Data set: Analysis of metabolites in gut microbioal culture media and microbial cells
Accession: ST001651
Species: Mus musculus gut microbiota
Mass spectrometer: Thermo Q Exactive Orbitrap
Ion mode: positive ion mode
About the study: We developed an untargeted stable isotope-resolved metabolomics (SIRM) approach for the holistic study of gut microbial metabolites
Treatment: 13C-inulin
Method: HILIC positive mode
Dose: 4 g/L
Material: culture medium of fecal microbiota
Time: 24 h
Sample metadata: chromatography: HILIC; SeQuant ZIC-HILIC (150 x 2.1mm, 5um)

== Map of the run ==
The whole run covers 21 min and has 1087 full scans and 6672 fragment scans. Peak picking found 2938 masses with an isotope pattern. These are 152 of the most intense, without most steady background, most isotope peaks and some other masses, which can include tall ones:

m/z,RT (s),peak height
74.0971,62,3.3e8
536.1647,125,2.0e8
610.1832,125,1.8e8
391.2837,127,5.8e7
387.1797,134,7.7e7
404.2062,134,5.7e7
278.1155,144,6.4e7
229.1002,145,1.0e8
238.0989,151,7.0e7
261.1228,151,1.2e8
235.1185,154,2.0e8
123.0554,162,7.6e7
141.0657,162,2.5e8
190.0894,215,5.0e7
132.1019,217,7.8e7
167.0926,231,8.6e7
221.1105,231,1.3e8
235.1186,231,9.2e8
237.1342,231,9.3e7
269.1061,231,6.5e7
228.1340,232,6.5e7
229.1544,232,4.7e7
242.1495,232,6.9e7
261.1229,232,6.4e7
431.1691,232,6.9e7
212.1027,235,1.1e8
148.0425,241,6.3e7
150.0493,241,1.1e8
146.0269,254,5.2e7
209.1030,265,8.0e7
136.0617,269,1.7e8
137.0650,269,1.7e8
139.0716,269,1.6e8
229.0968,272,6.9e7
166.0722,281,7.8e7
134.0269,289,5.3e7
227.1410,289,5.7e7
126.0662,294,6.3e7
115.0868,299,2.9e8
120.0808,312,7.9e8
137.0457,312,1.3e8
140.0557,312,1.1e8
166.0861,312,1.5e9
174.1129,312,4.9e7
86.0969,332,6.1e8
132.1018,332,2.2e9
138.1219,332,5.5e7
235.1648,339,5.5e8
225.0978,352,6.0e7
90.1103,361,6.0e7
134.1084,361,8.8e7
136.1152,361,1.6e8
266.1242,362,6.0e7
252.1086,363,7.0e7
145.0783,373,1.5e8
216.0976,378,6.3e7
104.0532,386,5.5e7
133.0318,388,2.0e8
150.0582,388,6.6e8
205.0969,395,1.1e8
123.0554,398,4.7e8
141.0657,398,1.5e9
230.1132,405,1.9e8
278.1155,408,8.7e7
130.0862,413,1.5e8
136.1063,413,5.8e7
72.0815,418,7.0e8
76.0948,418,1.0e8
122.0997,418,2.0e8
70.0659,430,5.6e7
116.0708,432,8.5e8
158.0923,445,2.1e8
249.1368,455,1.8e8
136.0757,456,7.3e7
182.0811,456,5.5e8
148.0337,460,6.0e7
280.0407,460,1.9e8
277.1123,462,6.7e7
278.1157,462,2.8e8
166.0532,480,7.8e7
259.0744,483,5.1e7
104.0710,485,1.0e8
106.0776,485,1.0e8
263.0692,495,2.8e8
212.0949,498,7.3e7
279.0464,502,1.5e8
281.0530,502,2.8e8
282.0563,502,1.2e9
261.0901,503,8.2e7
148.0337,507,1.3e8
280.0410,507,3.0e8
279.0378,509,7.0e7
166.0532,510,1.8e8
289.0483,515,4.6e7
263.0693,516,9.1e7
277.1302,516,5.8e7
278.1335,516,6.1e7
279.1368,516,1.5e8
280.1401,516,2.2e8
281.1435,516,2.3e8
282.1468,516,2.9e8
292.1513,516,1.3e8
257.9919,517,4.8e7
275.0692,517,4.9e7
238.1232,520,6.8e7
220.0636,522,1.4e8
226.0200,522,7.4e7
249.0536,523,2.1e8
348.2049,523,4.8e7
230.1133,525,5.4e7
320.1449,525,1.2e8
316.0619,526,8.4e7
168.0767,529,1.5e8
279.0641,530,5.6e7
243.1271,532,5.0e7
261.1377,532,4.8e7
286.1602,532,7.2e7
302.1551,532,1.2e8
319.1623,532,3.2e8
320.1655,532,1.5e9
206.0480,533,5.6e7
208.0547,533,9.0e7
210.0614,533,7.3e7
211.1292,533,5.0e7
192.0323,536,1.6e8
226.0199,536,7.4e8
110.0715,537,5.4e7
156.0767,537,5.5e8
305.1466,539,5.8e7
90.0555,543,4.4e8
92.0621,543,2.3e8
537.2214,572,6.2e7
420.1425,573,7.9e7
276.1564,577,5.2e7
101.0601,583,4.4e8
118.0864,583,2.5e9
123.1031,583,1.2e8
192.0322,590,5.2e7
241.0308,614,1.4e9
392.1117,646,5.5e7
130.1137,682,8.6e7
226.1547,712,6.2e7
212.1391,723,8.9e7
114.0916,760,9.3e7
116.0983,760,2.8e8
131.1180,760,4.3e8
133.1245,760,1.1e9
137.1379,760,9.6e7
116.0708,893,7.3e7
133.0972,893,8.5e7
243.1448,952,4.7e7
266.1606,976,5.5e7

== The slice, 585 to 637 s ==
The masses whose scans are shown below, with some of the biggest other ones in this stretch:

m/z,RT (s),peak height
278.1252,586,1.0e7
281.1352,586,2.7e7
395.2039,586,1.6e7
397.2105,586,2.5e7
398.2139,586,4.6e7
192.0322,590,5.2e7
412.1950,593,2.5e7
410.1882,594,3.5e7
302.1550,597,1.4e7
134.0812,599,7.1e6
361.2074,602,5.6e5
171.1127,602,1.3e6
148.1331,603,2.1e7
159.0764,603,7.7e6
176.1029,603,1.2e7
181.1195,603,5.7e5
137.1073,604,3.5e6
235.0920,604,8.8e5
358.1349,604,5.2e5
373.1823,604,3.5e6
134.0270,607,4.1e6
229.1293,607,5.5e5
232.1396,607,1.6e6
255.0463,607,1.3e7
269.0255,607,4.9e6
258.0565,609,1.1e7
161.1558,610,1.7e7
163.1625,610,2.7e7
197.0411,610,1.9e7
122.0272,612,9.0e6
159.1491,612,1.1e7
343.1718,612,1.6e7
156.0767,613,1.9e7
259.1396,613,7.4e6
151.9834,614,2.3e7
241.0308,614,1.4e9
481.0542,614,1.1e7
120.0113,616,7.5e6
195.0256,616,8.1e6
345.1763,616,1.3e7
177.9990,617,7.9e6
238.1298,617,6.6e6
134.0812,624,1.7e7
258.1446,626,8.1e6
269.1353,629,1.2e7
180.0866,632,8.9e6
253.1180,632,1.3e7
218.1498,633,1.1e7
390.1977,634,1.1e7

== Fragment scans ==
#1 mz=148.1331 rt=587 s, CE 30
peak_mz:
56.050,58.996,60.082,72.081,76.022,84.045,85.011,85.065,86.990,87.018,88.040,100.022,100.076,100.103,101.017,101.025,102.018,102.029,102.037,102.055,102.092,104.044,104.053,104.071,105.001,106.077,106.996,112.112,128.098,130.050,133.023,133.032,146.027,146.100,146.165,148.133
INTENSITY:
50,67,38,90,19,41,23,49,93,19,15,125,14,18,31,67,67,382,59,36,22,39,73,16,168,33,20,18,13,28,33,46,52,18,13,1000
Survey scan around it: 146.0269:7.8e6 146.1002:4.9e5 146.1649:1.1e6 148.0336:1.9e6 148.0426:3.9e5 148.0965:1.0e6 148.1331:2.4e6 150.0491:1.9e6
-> Ion C7H18NO2+, likely [M+H]+ of C7H17NO2; structure open. The spectrum may be mixed.

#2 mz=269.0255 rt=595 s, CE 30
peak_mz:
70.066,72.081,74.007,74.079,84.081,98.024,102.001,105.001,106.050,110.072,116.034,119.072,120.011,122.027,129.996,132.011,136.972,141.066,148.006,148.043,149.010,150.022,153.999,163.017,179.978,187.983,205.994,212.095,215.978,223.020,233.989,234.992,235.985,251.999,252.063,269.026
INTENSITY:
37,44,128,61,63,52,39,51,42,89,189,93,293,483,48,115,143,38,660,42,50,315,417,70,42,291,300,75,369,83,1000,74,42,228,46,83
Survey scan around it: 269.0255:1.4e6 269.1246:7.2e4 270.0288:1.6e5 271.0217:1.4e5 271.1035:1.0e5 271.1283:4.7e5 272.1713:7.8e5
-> Ion C7H13N2O5S2+, likely [M+H]+ of C7H12N2O5S2; structure open. Confidence 0.99. Class: Carboxylic acids and derivatives.
Peak formulas, by exact mass: 269.026 = C7H13N2O5S2+ (precursor); 251.999 = C7H10NO5S2+; 233.989 = C7H8NO4S2+; 223.020 = C6H11N2O3S2+; 215.978 = C7H6NO3S2+; 205.994 = C6H8NO3S2+; 187.983 = C6H6NO2S2+; 179.978 = C4H6NO3S2+; 163.017 = C4H7N2O3S+; 153.999 = C3H8NO2S2+; 150.022 = C4H8NO3S+; 148.043 = C5H10NO2S+; 148.006 = C4H6NO3S+; 136.972 = C3H5O2S2+; 132.011 = C4H6NO2S+; 129.996 = C4H4NO2S+; 122.027 = C3H8NO2S+; 120.011 = C3H6NO2S+; 116.034 = C4H6NO3+; 106.050 = C3H8NO3+; 105.001 = C3H5O2S+; 98.024 = C4H4NO2+; 84.081 = C5H10N+; 74.007 = C2H4NS+; 72.081 = C4H10N+

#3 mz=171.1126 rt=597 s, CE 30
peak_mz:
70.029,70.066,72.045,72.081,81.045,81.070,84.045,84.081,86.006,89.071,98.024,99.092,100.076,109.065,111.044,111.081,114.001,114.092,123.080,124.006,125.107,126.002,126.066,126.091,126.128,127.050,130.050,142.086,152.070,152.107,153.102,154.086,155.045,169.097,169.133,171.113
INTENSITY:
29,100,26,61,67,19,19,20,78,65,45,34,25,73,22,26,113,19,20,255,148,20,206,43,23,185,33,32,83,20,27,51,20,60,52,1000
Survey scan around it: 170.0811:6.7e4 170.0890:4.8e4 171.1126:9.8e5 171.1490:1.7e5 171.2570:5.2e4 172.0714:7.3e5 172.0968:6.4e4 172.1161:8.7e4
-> Ion C8H15N2O2+, likely [M+H]+ of C8H14N2O2; structure open. Confidence 0.81.
Peak formulas, by exact mass: 171.113 = C8H15N2O2+ (precursor); 154.086 = C8H12NO2+; 153.102 = C8H13N2O+; 142.086 = C7H12NO2+; 127.050 = C5H7N2O2+; 126.091 = C7H12NO+; 125.107 = C7H13N2+; 114.092 = C6H12NO+; 111.081 = C7H11O+; 111.044 = C6H7O2+; 109.065 = C7H9O+; 100.076 = C5H10NO+; 99.092 = C5H11N2+; 98.024 = C4H4NO2+; 89.071 = C3H9N2O+; 84.081 = C5H10N+; 84.045 = C4H6NO+; 81.070 = C6H9+; 81.045 = C4H5N2+; 72.081 = C4H10N+; 72.045 = C3H6NO+; 70.066 = C4H8N+; 70.029 = C3H4NO+
Structure candidates for C8H14N2O2 [M+H]+, most likely first: 2-methyl-5-propan-2-yl-2,5-dihydropyrazine-3,6-diol, CC1N=C(O)C(C(C)C)N=C1O 0.07; 1,5-diazecane-2,6-dione, O=C1CCCCNC(=O)CCN1 0.03; other 0.90

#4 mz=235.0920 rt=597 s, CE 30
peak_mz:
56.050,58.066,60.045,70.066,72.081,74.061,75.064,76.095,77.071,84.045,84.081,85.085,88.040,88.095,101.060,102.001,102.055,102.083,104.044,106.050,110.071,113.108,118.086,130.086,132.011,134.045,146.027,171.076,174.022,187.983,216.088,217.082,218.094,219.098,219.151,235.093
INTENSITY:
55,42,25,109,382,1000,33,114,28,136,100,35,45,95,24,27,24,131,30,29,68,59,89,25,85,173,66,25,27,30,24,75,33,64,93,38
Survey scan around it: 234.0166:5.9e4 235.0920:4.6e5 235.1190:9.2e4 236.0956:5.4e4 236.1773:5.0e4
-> Ion C8H15N2O6+, likely [M+H]+ of C8H14N2O6; structure open. Confidence 0.99.
Peak formulas, by exact mass: 235.093 = C8H15N2O6+ (precursor); 217.082 = C8H13N2O5+; 134.045 = C4H8NO4+; 118.086 = C5H12NO2+; 113.108 = C6H13N2+; 88.040 = C3H6NO2+; 84.081 = C5H10N+; 84.045 = C4H6NO+; 74.061 = C3H8NO+; 72.081 = C4H10N+; 70.066 = C4H8N+; 58.066 = C3H8N+; 56.050 = C3H6N+
Structure candidates for C8H14N2O6 [M+H]+, most likely first: Thr-Asp, CC(O)C(N)C(=O)NC(CC(=O)O)C(=O)O 0.31; other 0.69

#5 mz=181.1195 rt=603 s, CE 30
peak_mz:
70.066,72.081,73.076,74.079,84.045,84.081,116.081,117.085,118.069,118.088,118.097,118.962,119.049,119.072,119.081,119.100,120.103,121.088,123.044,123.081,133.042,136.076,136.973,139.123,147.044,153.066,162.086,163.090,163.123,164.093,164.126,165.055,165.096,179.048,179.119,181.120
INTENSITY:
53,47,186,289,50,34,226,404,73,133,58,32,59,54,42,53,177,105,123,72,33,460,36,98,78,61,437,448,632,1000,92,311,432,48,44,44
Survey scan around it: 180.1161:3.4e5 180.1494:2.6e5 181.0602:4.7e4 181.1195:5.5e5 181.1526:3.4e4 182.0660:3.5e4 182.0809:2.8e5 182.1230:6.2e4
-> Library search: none. No formula scored well. Losses from the precursor: NH3 to 164.093. Low-mass fragments fit 139.123 C8H15N2+, 116.081 C4H10N3O+, 73.076 C3H9N2+.

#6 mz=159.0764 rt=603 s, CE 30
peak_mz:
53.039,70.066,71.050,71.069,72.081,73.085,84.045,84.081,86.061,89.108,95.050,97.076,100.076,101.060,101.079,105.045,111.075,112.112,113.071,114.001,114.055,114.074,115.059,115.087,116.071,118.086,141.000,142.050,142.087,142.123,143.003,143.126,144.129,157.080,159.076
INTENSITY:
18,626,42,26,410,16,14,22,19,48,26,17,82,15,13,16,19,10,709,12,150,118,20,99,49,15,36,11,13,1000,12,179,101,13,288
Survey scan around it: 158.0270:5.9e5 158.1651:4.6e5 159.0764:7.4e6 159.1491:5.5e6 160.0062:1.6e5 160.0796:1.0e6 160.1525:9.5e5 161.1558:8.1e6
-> Ion formula probably C6H11N2O3+. Confidence 0.61.
Peak formulas, by exact mass: 159.076 = C6H11N2O3+ (precursor); 116.071 = C5H10NO2+; 115.087 = C5H11N2O+; 114.055 = C5H8NO2+; 113.071 = C5H9N2O+; 100.076 = C5H10NO+; 72.081 = C4H10N+; 71.050 = C4H7O+; 70.066 = C4H8N+

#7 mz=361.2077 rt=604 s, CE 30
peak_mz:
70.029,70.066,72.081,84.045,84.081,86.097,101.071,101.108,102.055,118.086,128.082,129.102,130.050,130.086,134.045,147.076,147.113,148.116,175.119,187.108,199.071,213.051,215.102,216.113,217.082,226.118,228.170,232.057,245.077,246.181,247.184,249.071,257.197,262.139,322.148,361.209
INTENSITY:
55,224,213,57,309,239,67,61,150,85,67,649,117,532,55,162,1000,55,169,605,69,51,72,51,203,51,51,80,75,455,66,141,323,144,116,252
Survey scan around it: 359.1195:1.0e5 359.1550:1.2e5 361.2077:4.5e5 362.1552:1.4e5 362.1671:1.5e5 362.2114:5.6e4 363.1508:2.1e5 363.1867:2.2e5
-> Ion C15H29N4O6+, likely [M+H]+ of C15H28N4O6; structure open. Confidence 0.82.
Peak formulas, by exact mass: 361.209 = C15H29N4O6+ (precursor); 262.139 = C10H20N3O5+; 257.197 = C12H25N4O2+; 246.181 = C11H24N3O3+; 245.077 = C9H13N2O6+; 232.057 = C7H10N3O6+; 228.170 = C11H22N3O2+; 226.118 = C10H16N3O3+; 217.082 = C8H13N2O5+; 216.113 = C12H14N3O+; 215.102 = C9H15N2O4+; 199.071 = C8H11N2O4+; 187.108 = C8H15N2O3+; 175.119 = C6H15N4O2+; 147.113 = C6H15N2O2+; 147.076 = C5H11N2O3+; 134.045 = C4H8NO4+; 130.086 = C6H12NO2+; 130.050 = C5H8NO3+; 129.102 = C6H13N2O+; 128.082 = C5H10N3O+; 118.086 = C5H12NO2+; 102.055 = C4H8NO2+; 101.108 = C5H13N2+; 101.071 = C4H9N2O+; 86.097 = C5H12N+; 84.081 = C5H10N+; 84.045 = C4H6NO+; 72.081 = C4H10N+; 70.066 = C4H8N+; 70.029 = C3H4NO+
Structure candidates for C15H28N4O6 [M+H]+, most likely first: aspartylvalyllysine, CC(C)C(NC(=O)C(N)CC(=O)O)C(=O)NC(CCCCN)C(=O)O 0.20; other 0.80

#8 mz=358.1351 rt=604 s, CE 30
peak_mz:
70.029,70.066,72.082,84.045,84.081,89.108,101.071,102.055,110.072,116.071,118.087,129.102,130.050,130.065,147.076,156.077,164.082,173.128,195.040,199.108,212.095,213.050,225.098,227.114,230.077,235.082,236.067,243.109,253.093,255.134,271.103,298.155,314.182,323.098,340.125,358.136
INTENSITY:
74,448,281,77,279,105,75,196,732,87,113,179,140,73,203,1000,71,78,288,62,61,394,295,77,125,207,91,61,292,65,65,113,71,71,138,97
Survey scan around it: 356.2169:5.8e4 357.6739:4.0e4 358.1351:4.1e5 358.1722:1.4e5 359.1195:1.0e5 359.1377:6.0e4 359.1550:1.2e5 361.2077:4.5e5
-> Tentatively NC(CO)C(=O)NC(CC(=O)O)C(=O)NC(Cc1cnc[nH]1)C(=O)O or a related isomer (C13H19N5O7, [M+H]+). Confidence 0.52.
Peak formulas, by exact mass: 358.136 = C13H20N5O7+ (precursor); 340.125 = C13H18N5O6+; 323.098 = C13H15N4O6+; 271.103 = C10H15N4O5+; 255.134 = C12H19N2O4+; 253.093 = C10H13N4O4+; 243.109 = C9H15N4O4+; 236.067 = C10H10N3O4+; 230.077 = C8H12N3O5+; 213.050 = C8H9N2O5+; 199.108 = C9H15N2O3+; 195.040 = C8H7N2O4+; 173.128 = C8H17N2O2+; 164.082 = C8H10N3O+; 156.077 = C6H10N3O2+; 147.076 = C5H11N2O3+; 130.065 = C9H8N+; 130.050 = C5H8NO3+; 129.102 = C6H13N2O+; 118.087 = C5H12NO2+; 116.071 = C5H10NO2+; 110.072 = C5H8N3+; 102.055 = C4H8NO2+; 101.071 = C4H9N2O+; 89.108 = C4H13N2+; 84.081 = C5H10N+; 84.045 = C4H6NO+; 72.082 = C4H10N+; 70.066 = C4H8N+; 70.029 = C3H4NO+

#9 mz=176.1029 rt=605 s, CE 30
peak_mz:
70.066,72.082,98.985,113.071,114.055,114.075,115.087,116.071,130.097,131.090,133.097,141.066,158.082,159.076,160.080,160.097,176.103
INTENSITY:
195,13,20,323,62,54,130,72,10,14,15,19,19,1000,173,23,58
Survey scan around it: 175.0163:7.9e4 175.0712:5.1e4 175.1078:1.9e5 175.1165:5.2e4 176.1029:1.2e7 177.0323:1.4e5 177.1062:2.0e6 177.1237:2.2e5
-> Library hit: Citrulline; C6H13N3O3; [M+H]+; NC(=O)NCCCC(N)C(=O)O.
Peak formulas, by exact mass: 176.103 = C6H14N3O3+ (precursor); 159.076 = C6H11N2O3+; 141.066 = C6H9N2O2+; 133.097 = C5H13N2O2+; 130.097 = C5H12N3O+; 116.071 = C5H10NO2+; 115.087 = C5H11N2O+; 114.055 = C5H8NO2+; 113.071 = C5H9N2O+; 70.066 = C4H8N+

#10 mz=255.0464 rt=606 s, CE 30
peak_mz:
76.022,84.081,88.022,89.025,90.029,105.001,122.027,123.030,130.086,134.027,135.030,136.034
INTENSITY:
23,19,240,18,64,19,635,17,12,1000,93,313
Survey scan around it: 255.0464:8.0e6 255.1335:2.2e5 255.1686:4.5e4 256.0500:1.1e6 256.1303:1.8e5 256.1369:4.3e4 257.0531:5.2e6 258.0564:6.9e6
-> Ion C7H15N2O4S2+, likely [M+H]+ of C7H14N2O4S2; structure open. Confidence 0.96.
Peak formulas, by exact mass: 134.027 = C4H8NO2S+; 122.027 = C3H8NO2S+; 88.022 = C3H6NS+
Structure candidates for C7H14N2O4S2 [M+H]+, most likely first: Djenkolic Acid, NC(CSCSCC(N)C(=O)O)C(=O)O 0.44; NC(CCSSCC(N)C(=O)O)C(=O)O 0.24; O=C(O)C(CS)NCNC(CS)C(=O)O 0.08; CC(SSCC(N)C(=O)O)C(N)C(=O)O 0.04; O=C(O)CSCNCNCSCC(=O)O 0.03; other 0.17

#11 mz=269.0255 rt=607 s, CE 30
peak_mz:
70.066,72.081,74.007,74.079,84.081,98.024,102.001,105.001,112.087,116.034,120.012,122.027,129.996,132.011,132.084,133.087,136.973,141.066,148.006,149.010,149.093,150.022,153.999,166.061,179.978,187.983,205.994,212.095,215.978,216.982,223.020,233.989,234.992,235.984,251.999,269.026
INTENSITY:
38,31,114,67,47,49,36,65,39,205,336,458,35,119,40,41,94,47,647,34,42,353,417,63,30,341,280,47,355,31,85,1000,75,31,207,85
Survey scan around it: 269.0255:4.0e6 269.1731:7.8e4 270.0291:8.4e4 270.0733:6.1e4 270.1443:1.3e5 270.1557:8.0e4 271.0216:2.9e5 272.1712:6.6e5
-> Ion C7H13N2O5S2+, likely [M+H]+ of C7H12N2O5S2; structure open. Confidence 0.99.
Peak formulas, by exact mass: 269.026 = C7H13N2O5S2+ (precursor); 251.999 = C7H10NO5S2+; 233.989 = C7H8NO4S2+; 223.020 = C6H11N2O3S2+; 215.978 = C7H6NO3S2+; 205.994 = C6H8NO3S2+; 187.983 = C6H6NO2S2+; 153.999 = C3H8NO2S2+; 150.022 = C4H8NO3S+; 148.006 = C4H6NO3S+; 141.066 = C6H9N2O2+; 136.973 = C3H5O2S2+; 132.011 = C4H6NO2S+; 122.027 = C3H8NO2S+; 120.012 = C3H6NO2S+; 116.034 = C4H6NO3+; 105.001 = C3H5O2S+; 98.024 = C4H4NO2+; 84.081 = C5H10N+; 74.007 = C2H4NS+

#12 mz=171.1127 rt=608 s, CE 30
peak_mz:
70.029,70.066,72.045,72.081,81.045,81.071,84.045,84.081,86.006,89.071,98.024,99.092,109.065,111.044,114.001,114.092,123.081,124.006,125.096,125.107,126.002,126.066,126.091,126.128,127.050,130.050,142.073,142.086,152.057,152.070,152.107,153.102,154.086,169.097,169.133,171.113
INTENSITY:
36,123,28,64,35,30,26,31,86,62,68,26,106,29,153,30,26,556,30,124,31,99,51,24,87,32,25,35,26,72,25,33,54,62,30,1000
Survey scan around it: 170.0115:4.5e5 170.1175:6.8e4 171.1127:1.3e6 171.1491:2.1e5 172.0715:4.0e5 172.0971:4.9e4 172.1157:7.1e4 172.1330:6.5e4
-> Ion C8H15N2O2+, likely [M+H]+ of C8H14N2O2; structure open.

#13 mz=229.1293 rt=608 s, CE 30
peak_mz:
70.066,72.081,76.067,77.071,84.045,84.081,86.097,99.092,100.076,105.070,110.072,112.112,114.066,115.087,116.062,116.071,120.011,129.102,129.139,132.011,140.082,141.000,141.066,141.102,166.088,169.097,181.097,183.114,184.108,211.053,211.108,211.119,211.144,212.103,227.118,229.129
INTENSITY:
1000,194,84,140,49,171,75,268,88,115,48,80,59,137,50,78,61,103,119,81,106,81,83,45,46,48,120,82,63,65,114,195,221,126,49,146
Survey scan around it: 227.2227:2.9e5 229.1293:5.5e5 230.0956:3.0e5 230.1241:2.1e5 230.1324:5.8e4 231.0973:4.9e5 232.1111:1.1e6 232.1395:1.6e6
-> Ion C9H17N4O3+, likely [M+H]+ of C9H16N4O3; structure open. Confidence 0.84.
Peak formulas, by exact mass: 229.129 = C9H17N4O3+ (precursor); 212.103 = C9H14N3O3+; 211.119 = C9H15N4O2+; 184.108 = C8H14N3O2+; 169.097 = C8H13N2O2+; 141.102 = C7H13N2O+; 141.066 = C6H9N2O2+; 140.082 = C6H10N3O+; 129.139 = C7H17N2+; 129.102 = C6H13N2O+; 116.071 = C5H10NO2+; 115.087 = C5H11N2O+; 114.066 = C4H8N3O+; 112.112 = C7H14N+; 110.072 = C5H8N3+; 100.076 = C5H10NO+; 99.092 = C5H11N2+; 86.097 = C5H12N+; 84.081 = C5H10N+; 84.045 = C4H6NO+; 77.071 = C2H9N2O+; 72.081 = C4H10N+; 70.066 = C4H8N+
Structure candidates for C9H16N4O3 [M+H]+, most likely first: CC1NC(=NCCCC(N)C(=O)O)N=C1O 0.20; other 0.80

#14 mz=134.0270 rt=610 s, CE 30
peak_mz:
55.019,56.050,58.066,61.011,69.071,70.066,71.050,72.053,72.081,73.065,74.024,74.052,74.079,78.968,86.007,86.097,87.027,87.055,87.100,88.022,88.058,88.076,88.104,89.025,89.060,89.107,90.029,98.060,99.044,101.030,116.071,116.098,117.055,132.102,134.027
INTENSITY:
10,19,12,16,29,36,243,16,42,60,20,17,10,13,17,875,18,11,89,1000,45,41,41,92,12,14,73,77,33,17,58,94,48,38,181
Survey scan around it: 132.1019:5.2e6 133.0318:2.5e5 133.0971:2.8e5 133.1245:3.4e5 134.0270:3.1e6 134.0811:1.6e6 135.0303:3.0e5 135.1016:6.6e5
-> Appears at about the same time as scan 10, which has this ion among its fragments, so it may be a piece broken off in the ion source. From this scan alone: Ion formula probably C4H8NO2S+. Confidence 0.87. Class: Carboxylic acids and derivatives.
Peak formulas, by exact mass: 134.027 = C4H8NO2S+ (precursor); 88.022 = C3H6NS+; 71.050 = C4H7O+
Structure candidates for C4H7NO2S [M+H]+, most likely first: Thiazolidine-4-carboxylic acid, O=C(O)C1CSCN1 0.24; 1,3-thiazolidine-2-carboxylic acid, O=C(O)C1NCCS1 0.04; other 0.72

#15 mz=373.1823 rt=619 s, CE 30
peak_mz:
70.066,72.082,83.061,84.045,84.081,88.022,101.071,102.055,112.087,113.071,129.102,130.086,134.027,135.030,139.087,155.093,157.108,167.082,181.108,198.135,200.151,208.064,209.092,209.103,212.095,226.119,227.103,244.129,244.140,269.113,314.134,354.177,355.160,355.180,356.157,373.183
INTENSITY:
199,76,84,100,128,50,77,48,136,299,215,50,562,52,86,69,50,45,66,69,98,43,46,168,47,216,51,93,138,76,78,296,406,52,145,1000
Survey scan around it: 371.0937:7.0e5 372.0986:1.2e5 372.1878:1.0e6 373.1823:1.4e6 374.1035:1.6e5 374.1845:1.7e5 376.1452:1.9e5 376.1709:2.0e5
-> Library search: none. No formula scored well. Losses from the precursor: NH3 to 356.157, C5H7NO3 to 244.140. Low-mass fragments fit 157.108 C6H13N4O+, 155.093 C6H11N4O+, 113.071 C5H9N2O+, 102.055 C4H8NO2+, 101.071 C4H9N2O+, 84.081 C5H10N+, 84.045 C4H6NO+, 83.061 C4H7N2+, 72.082 C4H10N+, 70.066 C4H8N+. Possible markers: 84.081 (lysine or pipecolate immonium), 84.045 (glutamate or glutamine fragment), 70.066 (proline immonium).

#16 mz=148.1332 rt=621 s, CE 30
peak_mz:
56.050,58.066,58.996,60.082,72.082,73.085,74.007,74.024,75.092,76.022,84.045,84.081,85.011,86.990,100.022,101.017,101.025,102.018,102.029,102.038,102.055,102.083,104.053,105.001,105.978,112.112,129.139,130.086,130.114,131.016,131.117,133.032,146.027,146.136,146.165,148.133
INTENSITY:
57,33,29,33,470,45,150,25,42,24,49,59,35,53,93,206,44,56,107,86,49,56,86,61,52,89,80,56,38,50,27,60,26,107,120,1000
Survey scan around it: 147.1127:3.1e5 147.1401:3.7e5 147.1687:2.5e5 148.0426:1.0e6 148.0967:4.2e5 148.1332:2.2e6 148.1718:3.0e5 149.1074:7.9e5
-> Ion C7H18NO2+, likely [M+H]+ of C7H17NO2; structure open.

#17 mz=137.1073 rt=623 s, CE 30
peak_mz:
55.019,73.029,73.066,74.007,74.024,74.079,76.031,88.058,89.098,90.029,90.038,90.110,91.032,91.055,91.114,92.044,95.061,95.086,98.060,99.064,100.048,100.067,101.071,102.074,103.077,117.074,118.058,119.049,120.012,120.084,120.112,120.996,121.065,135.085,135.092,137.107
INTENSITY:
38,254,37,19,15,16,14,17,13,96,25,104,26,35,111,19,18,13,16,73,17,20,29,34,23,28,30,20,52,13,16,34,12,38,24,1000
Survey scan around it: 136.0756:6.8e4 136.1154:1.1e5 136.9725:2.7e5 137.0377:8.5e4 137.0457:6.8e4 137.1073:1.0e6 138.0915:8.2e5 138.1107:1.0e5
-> Ion formula probably C8H13N2+.

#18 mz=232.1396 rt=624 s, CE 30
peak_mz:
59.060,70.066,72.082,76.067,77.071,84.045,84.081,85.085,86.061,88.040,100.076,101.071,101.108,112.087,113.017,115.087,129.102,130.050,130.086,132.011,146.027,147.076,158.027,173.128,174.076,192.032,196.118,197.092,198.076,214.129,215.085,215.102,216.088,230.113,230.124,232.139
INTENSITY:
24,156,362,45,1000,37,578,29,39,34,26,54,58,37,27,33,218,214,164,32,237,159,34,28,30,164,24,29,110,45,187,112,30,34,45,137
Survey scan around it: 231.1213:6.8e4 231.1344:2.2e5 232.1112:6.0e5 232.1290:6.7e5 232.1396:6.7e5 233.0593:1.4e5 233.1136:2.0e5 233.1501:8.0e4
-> Ion formula probably C8H18N5O3+. The call may need more than this one scan. Confidence 0.65. The spectrum may be mixed.
Peak formulas, by exact mass: 232.139 = C8H18N5O3+ (precursor); 147.076 = C5H11N2O3+; 130.086 = C6H12NO2+; 130.050 = C5H8NO3+; 129.102 = C6H13N2O+; 101.108 = C5H13N2+; 101.071 = C4H9N2O+; 84.081 = C5H10N+; 77.071 = C2H9N2O+; 72.082 = C4H10N+; 70.066 = C4H8N+

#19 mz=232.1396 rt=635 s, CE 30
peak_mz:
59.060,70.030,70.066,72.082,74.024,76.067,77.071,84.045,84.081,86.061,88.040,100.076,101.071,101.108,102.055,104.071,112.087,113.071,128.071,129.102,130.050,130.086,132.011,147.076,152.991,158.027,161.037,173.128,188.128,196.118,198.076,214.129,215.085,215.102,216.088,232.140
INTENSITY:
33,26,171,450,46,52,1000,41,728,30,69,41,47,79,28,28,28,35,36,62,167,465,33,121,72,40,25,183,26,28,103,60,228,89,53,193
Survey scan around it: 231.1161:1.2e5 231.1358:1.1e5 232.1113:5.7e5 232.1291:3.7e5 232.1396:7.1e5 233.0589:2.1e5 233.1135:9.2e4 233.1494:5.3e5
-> Ion formula probably C8H18N5O3+. The call may need more than this one scan. Confidence 0.54. The spectrum may be mixed.
Peak formulas, by exact mass: 232.140 = C8H18N5O3+ (precursor); 147.076 = C5H11N2O3+; 130.086 = C6H12NO2+; 130.050 = C5H8NO3+; 129.102 = C6H13N2O+; 101.108 = C5H13N2+; 101.071 = C4H9N2O+; 100.076 = C5H10NO+; 88.040 = C3H6NO2+; 84.081 = C5H10N+; 84.045 = C4H6NO+; 77.071 = C2H9N2O+; 74.024 = C2H4NO2+; 72.082 = C4H10N+; 70.066 = C4H8N+

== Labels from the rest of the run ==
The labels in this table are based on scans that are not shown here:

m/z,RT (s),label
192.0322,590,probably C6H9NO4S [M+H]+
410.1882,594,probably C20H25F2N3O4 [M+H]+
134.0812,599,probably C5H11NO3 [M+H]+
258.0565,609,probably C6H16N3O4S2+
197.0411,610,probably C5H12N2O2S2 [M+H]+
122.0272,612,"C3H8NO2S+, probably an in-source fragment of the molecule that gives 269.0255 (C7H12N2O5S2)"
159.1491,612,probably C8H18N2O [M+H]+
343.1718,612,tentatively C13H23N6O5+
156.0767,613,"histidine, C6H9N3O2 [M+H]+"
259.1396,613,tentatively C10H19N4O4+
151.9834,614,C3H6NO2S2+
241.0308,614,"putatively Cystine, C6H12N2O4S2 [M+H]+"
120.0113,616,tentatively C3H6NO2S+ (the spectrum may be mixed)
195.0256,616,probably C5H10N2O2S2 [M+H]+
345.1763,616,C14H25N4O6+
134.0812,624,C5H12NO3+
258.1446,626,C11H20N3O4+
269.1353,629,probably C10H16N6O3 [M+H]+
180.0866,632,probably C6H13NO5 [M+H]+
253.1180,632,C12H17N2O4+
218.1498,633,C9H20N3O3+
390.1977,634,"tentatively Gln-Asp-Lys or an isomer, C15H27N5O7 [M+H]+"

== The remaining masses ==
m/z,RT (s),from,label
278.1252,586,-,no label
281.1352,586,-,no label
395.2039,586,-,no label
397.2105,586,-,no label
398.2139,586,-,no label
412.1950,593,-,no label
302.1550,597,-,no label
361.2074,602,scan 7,probably C15H28N4O6 [M+H]+
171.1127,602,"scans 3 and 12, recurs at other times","probably C8H14N2O2 [M+H]+ (perhaps background, or a peak's tail)"
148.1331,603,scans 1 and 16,probably C7H17NO2 [M+H]+ (the spectrum may be mixed)
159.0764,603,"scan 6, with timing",probably [M+H-NH3]+ of the molecule that gives 176.1029 (putatively Citrulline)
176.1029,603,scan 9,"putatively Citrulline, C6H13N3O3 [M+H]+"
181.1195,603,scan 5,no label
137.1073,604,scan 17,tentatively C8H13N2+
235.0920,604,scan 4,probably C8H14N2O6 [M+H]+
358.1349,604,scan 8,"tentatively NC(CO)C(=O)NC(CC(=O)O)C(=O)NC(Cc1cnc[nH]1)C(=O)O or an isomer, C13H19N5O7 [M+H]+"
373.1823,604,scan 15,no label
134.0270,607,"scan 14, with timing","C4H8NO2S+, probably an in-source fragment of the molecule that gives 255.0463 (C7H14N2O4S2)"
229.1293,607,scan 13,probably C9H16N4O3 [M+H]+
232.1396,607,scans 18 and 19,tentatively C8H18N5O3+ (the spectrum may be mixed)
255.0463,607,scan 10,probably C7H14N2O4S2 [M+H]+
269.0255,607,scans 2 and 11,probably C7H12N2O5S2 [M+H]+
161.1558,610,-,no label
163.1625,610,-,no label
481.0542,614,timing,probably [2M+H]+ of the molecule that gives 241.0308 (putatively Cystine)
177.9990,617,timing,probably [M+H-NH3]+ of the molecule that gives 195.0256 (C5H10N2O2S2)
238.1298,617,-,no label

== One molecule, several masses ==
- At 603 s, 2 masses probably come from one molecule, putatively Citrulline (C6H13N3O3): 176.1029 [M+H]+ and 159.0764 [M+H-NH3]+.
- At 607 s, 2 masses probably come from one molecule, C7H14N2O4S2: 255.0463 [M+H]+ and 134.0270 fragment.
- At 607 s, 2 masses probably come from one molecule, C7H12N2O5S2: 269.0255 [M+H]+ and 122.0272 fragment.
- At 614 s, 2 masses probably come from one molecule, putatively Cystine (C6H12N2O4S2): 241.0308 [M+H]+ and 481.0542 [2M+H]+.
- At 616 s, 2 masses probably come from one molecule, C5H10N2O2S2: 195.0256 [M+H]+ and 177.9990 [M+H-NH3]+.